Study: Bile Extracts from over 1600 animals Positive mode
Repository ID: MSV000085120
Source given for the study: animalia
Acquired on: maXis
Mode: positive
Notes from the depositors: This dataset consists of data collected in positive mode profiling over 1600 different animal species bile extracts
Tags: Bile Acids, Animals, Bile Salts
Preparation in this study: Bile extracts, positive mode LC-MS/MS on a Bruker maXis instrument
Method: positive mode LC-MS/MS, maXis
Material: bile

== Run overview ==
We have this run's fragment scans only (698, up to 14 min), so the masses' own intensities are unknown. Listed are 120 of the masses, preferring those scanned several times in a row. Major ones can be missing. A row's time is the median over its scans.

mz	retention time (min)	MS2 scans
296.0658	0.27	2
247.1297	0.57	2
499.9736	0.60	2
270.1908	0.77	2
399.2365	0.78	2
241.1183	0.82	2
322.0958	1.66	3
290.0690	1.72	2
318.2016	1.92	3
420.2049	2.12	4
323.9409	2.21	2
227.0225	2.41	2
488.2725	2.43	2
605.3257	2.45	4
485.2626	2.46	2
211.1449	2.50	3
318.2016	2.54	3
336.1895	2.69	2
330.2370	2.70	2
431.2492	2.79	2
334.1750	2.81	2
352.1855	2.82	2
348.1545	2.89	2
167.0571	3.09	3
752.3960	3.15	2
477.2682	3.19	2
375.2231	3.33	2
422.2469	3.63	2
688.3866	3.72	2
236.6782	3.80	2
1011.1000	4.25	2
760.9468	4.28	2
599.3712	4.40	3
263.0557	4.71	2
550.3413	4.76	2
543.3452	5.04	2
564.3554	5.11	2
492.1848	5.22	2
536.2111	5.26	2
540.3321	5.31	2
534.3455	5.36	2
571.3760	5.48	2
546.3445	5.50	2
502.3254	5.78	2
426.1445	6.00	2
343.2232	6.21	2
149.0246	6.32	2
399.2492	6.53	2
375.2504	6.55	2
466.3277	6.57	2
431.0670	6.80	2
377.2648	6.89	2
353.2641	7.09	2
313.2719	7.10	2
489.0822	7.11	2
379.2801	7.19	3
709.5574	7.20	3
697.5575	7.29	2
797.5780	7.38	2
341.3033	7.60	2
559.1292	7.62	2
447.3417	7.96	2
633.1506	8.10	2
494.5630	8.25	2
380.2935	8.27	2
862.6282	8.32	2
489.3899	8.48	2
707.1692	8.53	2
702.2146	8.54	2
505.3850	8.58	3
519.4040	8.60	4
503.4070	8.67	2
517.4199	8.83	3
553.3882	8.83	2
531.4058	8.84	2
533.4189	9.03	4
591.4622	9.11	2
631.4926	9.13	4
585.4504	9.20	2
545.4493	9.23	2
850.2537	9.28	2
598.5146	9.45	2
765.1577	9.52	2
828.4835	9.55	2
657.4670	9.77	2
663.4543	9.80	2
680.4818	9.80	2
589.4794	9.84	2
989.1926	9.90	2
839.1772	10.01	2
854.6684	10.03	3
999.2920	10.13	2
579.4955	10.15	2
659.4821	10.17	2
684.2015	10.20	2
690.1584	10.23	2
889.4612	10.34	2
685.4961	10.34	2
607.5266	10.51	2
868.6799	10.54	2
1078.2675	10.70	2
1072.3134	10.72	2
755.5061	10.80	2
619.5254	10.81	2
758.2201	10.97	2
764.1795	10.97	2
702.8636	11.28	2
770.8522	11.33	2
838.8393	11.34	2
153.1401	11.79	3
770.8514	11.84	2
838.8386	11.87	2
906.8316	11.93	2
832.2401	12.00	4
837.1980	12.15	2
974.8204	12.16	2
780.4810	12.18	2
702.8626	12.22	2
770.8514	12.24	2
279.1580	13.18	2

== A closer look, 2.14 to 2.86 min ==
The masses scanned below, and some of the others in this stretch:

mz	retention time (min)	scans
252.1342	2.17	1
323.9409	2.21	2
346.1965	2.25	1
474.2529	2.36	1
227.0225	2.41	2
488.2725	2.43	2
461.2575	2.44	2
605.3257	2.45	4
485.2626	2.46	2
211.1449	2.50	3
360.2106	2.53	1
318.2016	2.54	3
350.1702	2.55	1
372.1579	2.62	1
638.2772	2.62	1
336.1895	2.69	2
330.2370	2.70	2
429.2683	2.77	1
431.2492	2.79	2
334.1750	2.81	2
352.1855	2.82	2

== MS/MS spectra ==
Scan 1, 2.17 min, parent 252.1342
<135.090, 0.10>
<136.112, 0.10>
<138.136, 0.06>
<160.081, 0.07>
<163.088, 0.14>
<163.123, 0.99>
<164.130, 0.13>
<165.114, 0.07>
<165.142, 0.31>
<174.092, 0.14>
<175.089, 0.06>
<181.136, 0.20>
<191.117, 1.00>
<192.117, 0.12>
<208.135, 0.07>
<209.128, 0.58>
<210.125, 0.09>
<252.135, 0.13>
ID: Mass differences fit HNCO to 209.128. Candidate ion formulas, none certain: C12H18N3O3+ 0.31. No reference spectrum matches.

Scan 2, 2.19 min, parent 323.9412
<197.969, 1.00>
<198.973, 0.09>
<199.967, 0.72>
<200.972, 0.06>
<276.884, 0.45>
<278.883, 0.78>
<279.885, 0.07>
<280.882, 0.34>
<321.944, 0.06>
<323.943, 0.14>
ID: Likely inorganic or metal-containing ion.

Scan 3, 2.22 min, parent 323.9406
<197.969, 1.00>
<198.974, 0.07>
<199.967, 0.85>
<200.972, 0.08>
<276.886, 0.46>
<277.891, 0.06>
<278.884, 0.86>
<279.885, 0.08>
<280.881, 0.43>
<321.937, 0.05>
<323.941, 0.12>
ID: Likely inorganic or metal-containing ion.

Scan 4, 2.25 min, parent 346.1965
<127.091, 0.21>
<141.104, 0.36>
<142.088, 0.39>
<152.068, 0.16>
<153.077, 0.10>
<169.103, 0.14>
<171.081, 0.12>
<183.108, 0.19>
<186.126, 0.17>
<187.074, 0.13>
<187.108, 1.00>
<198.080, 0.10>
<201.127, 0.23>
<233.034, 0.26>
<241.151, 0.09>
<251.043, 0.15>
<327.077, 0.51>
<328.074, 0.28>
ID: Ion formula C15H28N3O6+; adduct and structure open. A better scan would help confirm this. Much of the strong signal is not assigned to this ion.

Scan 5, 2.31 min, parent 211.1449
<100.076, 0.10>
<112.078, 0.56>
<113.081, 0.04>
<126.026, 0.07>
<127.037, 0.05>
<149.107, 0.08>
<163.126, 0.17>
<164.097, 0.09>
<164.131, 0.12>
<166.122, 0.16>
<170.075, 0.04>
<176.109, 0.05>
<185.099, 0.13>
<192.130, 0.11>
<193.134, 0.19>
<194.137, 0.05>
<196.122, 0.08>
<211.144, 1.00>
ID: Tentative composition C11H19N2O2+. A better scan would help confirm this.

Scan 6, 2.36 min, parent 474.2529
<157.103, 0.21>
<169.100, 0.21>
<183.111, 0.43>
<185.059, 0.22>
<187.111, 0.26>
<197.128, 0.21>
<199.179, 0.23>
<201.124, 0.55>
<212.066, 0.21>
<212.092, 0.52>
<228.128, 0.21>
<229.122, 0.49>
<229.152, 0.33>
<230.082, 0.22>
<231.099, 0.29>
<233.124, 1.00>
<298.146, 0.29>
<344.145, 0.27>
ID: Formula: undetermined. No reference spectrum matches.

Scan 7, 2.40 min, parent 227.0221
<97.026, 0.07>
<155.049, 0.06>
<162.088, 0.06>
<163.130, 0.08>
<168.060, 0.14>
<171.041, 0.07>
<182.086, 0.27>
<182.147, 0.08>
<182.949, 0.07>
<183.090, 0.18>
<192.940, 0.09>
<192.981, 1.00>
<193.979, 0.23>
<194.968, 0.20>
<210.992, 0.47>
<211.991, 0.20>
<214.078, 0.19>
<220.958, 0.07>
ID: Likely inorganic or metal-containing ion. A better scan would help confirm this.

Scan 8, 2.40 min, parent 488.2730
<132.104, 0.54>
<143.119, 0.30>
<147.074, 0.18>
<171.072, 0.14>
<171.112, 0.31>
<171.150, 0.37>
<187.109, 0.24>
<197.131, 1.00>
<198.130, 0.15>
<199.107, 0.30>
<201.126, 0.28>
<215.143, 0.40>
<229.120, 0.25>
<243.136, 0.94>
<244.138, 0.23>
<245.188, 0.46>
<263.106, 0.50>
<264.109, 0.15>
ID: Low-mass fragments fit 171.150 C9H19N2O+, 143.119 C7H15N2O+. Formula: undetermined. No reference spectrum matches.

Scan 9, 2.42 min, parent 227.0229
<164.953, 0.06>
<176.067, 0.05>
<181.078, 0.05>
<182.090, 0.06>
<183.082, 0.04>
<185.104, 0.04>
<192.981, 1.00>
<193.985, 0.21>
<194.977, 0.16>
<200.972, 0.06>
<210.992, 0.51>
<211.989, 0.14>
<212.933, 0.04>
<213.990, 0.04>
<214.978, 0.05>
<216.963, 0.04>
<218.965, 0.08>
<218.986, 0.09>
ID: Likely inorganic or metal-containing ion. A better scan would help confirm this.

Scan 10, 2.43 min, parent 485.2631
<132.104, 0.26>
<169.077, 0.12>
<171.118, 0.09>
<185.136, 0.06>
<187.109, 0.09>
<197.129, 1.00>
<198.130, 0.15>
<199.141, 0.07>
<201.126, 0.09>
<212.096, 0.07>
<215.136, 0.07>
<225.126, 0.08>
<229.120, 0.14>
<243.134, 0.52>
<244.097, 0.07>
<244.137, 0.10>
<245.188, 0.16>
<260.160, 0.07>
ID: Ion formula C22H37N4O8+; adduct and structure open. A better scan would help confirm this.
Peaks: 169.077 C11H9N2+; 171.118 C13H15+; 187.109 C8H15N2O3+; 197.129 C10H17N2O2+; 201.126 C14H17O+; 243.134 C11H19N2O4+; 244.097 C14H14NO3+; 260.160 C11H22N3O4+

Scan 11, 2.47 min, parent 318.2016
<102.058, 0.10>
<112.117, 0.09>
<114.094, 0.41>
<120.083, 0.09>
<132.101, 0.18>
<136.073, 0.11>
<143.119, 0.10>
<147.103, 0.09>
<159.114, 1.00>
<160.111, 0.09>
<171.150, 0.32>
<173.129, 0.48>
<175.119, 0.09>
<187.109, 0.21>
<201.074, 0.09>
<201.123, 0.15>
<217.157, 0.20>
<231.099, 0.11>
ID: Tentative composition C14H28N3O5+.
Peaks: 132.101 C6H14NO2+; 143.119 C7H15N2O+; 159.114 C7H15N2O2+; 160.111 C11H14N+; 171.150 C9H19N2O+; 173.129 C8H17N2O2+; 187.109 C8H15N2O3+; 201.123 C9H17N2O3+; 231.099 C9H15N2O5+ (loss of C5H13N)
Possible structures for C14H27N3O5 [M+H]+ (probability): 8% Ser-Val-Ile, CCC(C)C(NC(=O)C(NC(=O)C(N)CO)C(C)C)C(=O)O; 5% Ser-Val-Leu, CC(C)CC(NC(=O)C(NC(=O)C(N)CO)C(C)C)C(=O)O; 87% none of these

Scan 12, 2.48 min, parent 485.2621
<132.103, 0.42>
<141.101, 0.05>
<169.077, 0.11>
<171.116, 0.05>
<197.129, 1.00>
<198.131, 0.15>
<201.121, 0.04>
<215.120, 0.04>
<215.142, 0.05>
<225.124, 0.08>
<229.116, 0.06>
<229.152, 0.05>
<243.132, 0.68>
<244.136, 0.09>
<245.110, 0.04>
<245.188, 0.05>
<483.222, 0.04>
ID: Ion formula C22H37N4O8+; adduct and structure open.
Peaks: 132.103 C6H14NO2+; 141.101 C7H13N2O+; 169.077 C11H9N2+; 171.116 C13H15+; 197.129 C10H17N2O2+; 201.121 C9H17N2O3+; 215.142 C15H19O+; 225.124 C11H17N2O3+; 229.152 C11H21N2O3+; 243.132 C11H19N2O4+; 245.110 C5H17N4O7+

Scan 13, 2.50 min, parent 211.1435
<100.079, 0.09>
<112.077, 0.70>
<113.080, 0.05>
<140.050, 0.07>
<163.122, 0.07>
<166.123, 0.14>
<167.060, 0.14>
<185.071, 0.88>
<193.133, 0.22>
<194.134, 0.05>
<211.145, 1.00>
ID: Ion formula C11H19N2O2+; adduct and structure open. A better scan would help confirm this. Much of the strong signal is not assigned to this ion.

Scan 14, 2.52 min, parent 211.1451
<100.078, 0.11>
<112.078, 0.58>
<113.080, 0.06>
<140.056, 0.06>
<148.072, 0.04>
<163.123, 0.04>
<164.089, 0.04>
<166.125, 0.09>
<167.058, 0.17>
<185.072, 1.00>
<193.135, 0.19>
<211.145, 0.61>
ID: Tentative composition C11H19N2O2+. A better scan would help confirm this. Much of the strong signal is not assigned to this ion.

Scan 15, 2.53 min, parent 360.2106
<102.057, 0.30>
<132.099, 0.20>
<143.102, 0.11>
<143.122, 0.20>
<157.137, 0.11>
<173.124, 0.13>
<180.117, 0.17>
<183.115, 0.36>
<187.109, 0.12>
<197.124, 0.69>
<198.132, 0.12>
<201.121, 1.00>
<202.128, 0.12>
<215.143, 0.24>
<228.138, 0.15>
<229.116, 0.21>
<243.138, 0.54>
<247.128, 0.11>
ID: Tentative composition C16H30N3O6+. A better scan would help confirm this.

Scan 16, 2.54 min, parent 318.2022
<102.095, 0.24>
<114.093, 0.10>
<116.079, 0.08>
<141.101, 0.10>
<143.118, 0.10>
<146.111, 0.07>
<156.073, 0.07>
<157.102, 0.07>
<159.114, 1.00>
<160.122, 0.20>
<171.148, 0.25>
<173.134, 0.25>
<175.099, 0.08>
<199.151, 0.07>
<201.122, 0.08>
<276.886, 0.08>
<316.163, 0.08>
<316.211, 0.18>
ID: Tentative composition C14H28N3O5+.
Peaks: 141.101 C7H13N2O+; 143.118 C7H15N2O+; 157.102 C12H13+; 159.114 C7H15N2O2+; 171.148 C9H19N2O+; 173.134 C13H17+; 201.122 C9H17N2O3+

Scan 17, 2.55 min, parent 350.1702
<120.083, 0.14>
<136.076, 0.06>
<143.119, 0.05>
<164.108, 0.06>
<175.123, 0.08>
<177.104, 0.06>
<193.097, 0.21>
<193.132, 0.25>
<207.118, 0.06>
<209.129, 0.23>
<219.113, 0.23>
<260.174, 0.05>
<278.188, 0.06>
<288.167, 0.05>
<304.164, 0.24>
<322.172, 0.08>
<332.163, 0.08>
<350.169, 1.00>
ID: Tentative composition C17H24N3O5+.
Peaks: 136.076 C8H10NO+; 143.119 C7H15N2O+; 164.108 C10H14NO+; 175.123 C11H15N2+; 193.097 C10H13N2O2+; 193.132 C11H17N2O+; 207.118 C16H15+; 209.129 C11H17N2O2+; 219.113 C12H15N2O2+; 260.174 C15H22N3O+ (loss of C2H2O4); 278.188 C15H24N3O2+ (loss of C2O3); 304.164 C16H22N3O3+ (loss of CH2O2); 332.163 C17H22N3O4+ (loss of H2O); 350.169 C17H24N3O5+ (precursor)

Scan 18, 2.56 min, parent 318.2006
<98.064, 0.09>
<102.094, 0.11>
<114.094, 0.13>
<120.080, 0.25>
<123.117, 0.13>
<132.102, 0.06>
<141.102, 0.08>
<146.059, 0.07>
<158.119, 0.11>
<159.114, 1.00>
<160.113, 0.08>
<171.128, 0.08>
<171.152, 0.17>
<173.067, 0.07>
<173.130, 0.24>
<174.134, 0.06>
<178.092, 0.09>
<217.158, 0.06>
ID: Tentative composition C14H28N3O5+. Class: Carboxylic acids and derivatives.
Peaks: 120.080 C8H10N+; 123.117 C9H15+; 132.102 C6H14NO2+; 141.102 C7H13N2O+; 146.059 C9H8NO+; 158.119 C8H16NO2+; 159.114 C7H15N2O2+; 160.113 C11H14N+
Possible structures for C14H27N3O5 [M+H]+ (probability): 5% Ser-Val-Leu, CC(C)CC(NC(=O)C(NC(=O)C(N)CO)C(C)C)C(=O)O; 4% Val-Ser-Ile, CCC(C)C(NC(=O)C(CO)NC(=O)C(N)C(C)C)C(=O)O; 4% Ser-Val-Ile, CCC(C)C(NC(=O)C(NC(=O)C(N)CO)C(C)C)C(=O)O; 87% none of these

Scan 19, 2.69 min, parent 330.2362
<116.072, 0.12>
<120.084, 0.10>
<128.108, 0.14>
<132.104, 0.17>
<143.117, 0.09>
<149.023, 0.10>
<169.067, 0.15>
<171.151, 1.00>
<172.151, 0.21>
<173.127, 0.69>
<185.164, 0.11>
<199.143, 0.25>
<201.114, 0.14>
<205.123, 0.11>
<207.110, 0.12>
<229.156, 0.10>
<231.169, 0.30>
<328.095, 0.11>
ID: Tentative composition C16H32N3O4+. A better scan would help confirm this.

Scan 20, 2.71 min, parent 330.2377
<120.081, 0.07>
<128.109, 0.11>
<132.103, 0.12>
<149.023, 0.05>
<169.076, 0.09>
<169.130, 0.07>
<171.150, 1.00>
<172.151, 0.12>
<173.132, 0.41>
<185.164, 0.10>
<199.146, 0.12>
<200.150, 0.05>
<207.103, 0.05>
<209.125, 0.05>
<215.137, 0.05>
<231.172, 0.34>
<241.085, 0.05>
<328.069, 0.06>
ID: [M+H]+ of C16H31N3O4; a weak lead is Val-Val-Ile, CCC(C)C(NC(=O)C(NC(=O)C(N)C(C)C)C(C)C)C(=O)O or something close to it.
Peaks: 120.081 C8H10N+; 132.103 C6H14NO2+; 149.023 C8H5O3+; 169.076 C11H9N2+; 171.150 C9H19N2O+; 173.132 C13H17+; 185.164 C10H21N2O+; 199.146 C15H19+; 215.137 C10H19N2O3+; 231.172 C11H23N2O3+ (loss of C5H9NO)
Possible structures for C16H31N3O4 [M+H]+ (probability): 40% Val-Val-Ile, CCC(C)C(NC(=O)C(NC(=O)C(N)C(C)C)C(C)C)C(=O)O; 4% Val-Val-Leu, CC(C)CC(NC(=O)C(NC(=O)C(N)C(C)C)C(C)C)C(=O)O; 4% COC(=O)C(NC(=O)C(NC(=O)C(N)C(C)C)C(C)C)C(C)C; 52% none of these

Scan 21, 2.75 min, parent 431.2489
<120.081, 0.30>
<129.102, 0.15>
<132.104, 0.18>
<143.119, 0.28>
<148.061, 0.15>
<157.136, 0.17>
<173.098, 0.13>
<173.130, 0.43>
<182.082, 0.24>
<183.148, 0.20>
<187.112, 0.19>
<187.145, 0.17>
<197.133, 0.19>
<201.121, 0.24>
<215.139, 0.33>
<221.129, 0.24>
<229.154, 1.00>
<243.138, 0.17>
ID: Low-mass fragments fit 143.119 C7H15N2O+, 120.081 C8H10N+. Often a marker: 120.081 (phenylalanine immonium); isomers are possible. Formula: undetermined. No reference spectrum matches.

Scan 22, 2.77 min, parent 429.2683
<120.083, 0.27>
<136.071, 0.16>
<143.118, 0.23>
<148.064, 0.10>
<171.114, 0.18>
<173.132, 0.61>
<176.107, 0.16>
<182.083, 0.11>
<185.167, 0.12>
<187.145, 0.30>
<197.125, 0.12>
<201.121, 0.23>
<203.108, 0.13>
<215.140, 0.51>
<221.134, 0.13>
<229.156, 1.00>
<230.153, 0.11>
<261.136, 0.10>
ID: Ion formula C20H37N4O6+; adduct and structure open.
Peaks: 136.071 C3H10N3O3+; 143.118 C7H15N2O+; 173.132 C13H17+; 176.107 C11H14NO+; 187.145 C9H19N2O2+; 197.125 C5H17N4O4+; 201.121 C9H17N2O3+; 215.140 C10H19N2O3+; 221.134 C17H17+; 229.156 C11H21N2O3+; 230.153 C15H20NO+

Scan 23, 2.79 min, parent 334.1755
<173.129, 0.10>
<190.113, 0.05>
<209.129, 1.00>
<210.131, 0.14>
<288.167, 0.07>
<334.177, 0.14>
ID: C17H24N3O4+; most likely C17H23N3O4 as [M+H]+. No structure assigned.
Peaks: 173.129 C8H17N2O2+; 209.129 C11H17N2O2+; 334.177 C17H24N3O4+ (precursor)

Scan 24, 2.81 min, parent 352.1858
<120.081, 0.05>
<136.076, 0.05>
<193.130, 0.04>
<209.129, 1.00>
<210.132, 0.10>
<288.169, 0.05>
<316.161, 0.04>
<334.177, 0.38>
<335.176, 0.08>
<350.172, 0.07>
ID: Tentative composition C17H26N3O5+. This ion alone may not settle the call.
Peaks: 120.081 C8H10N+; 136.076 C8H10NO+; 209.129 C11H17N2O2+; 288.169 C16H22N3O2+ (loss of CH2O2 + H2O); 334.177 C17H24N3O4+ (loss of H2O)

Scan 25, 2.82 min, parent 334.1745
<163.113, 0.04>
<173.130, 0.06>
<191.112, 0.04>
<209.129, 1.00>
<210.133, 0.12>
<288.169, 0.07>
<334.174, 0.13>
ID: C17H24N3O4+; most likely C17H23N3O4 as [M+H]+. No structure assigned.
Peaks: 163.113 C11H15O+; 173.130 C8H17N2O2+; 209.129 C11H17N2O2+; 288.169 C16H22N3O2+ (loss of CH2O2); 334.174 C17H24N3O4+ (precursor)

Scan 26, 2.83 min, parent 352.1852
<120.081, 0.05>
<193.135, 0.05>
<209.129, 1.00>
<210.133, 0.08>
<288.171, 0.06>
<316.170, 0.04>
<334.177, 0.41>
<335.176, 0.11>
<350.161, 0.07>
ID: Tentative composition C17H26N3O5+. This ion alone may not settle the call.
Peaks: 120.081 C8H10N+; 193.135 C11H17N2O+; 209.129 C11H17N2O2+; 288.171 C16H22N3O2+ (loss of CH2O2 + H2O); 334.177 C17H24N3O4+ (loss of H2O)

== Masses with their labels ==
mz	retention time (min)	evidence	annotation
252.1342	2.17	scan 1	unknown
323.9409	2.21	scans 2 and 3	probably an inorganic or metal-containing ion
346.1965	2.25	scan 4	probably C15H28N3O6+ (the spectrum may be mixed)
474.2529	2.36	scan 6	unknown
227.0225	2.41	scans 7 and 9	probably an inorganic or metal-containing ion
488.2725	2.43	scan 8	unknown
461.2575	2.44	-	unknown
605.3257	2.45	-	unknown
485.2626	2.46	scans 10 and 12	probably C22H37N4O8+
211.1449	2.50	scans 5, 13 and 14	tentatively C11H19N2O2+
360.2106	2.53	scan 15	tentatively C16H30N3O6+
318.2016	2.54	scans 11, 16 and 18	tentatively C14H28N3O5+
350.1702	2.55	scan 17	tentatively C17H24N3O5+
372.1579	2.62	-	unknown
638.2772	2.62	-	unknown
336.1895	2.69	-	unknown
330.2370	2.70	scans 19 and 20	tentatively Val-Val-Ile or an isomer, C16H31N3O4 [M+H]+
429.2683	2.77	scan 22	C20H37N4O6+
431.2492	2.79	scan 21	unknown
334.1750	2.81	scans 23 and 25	probably C17H23N3O4 [M+H]+
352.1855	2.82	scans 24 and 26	tentatively C17H26N3O5+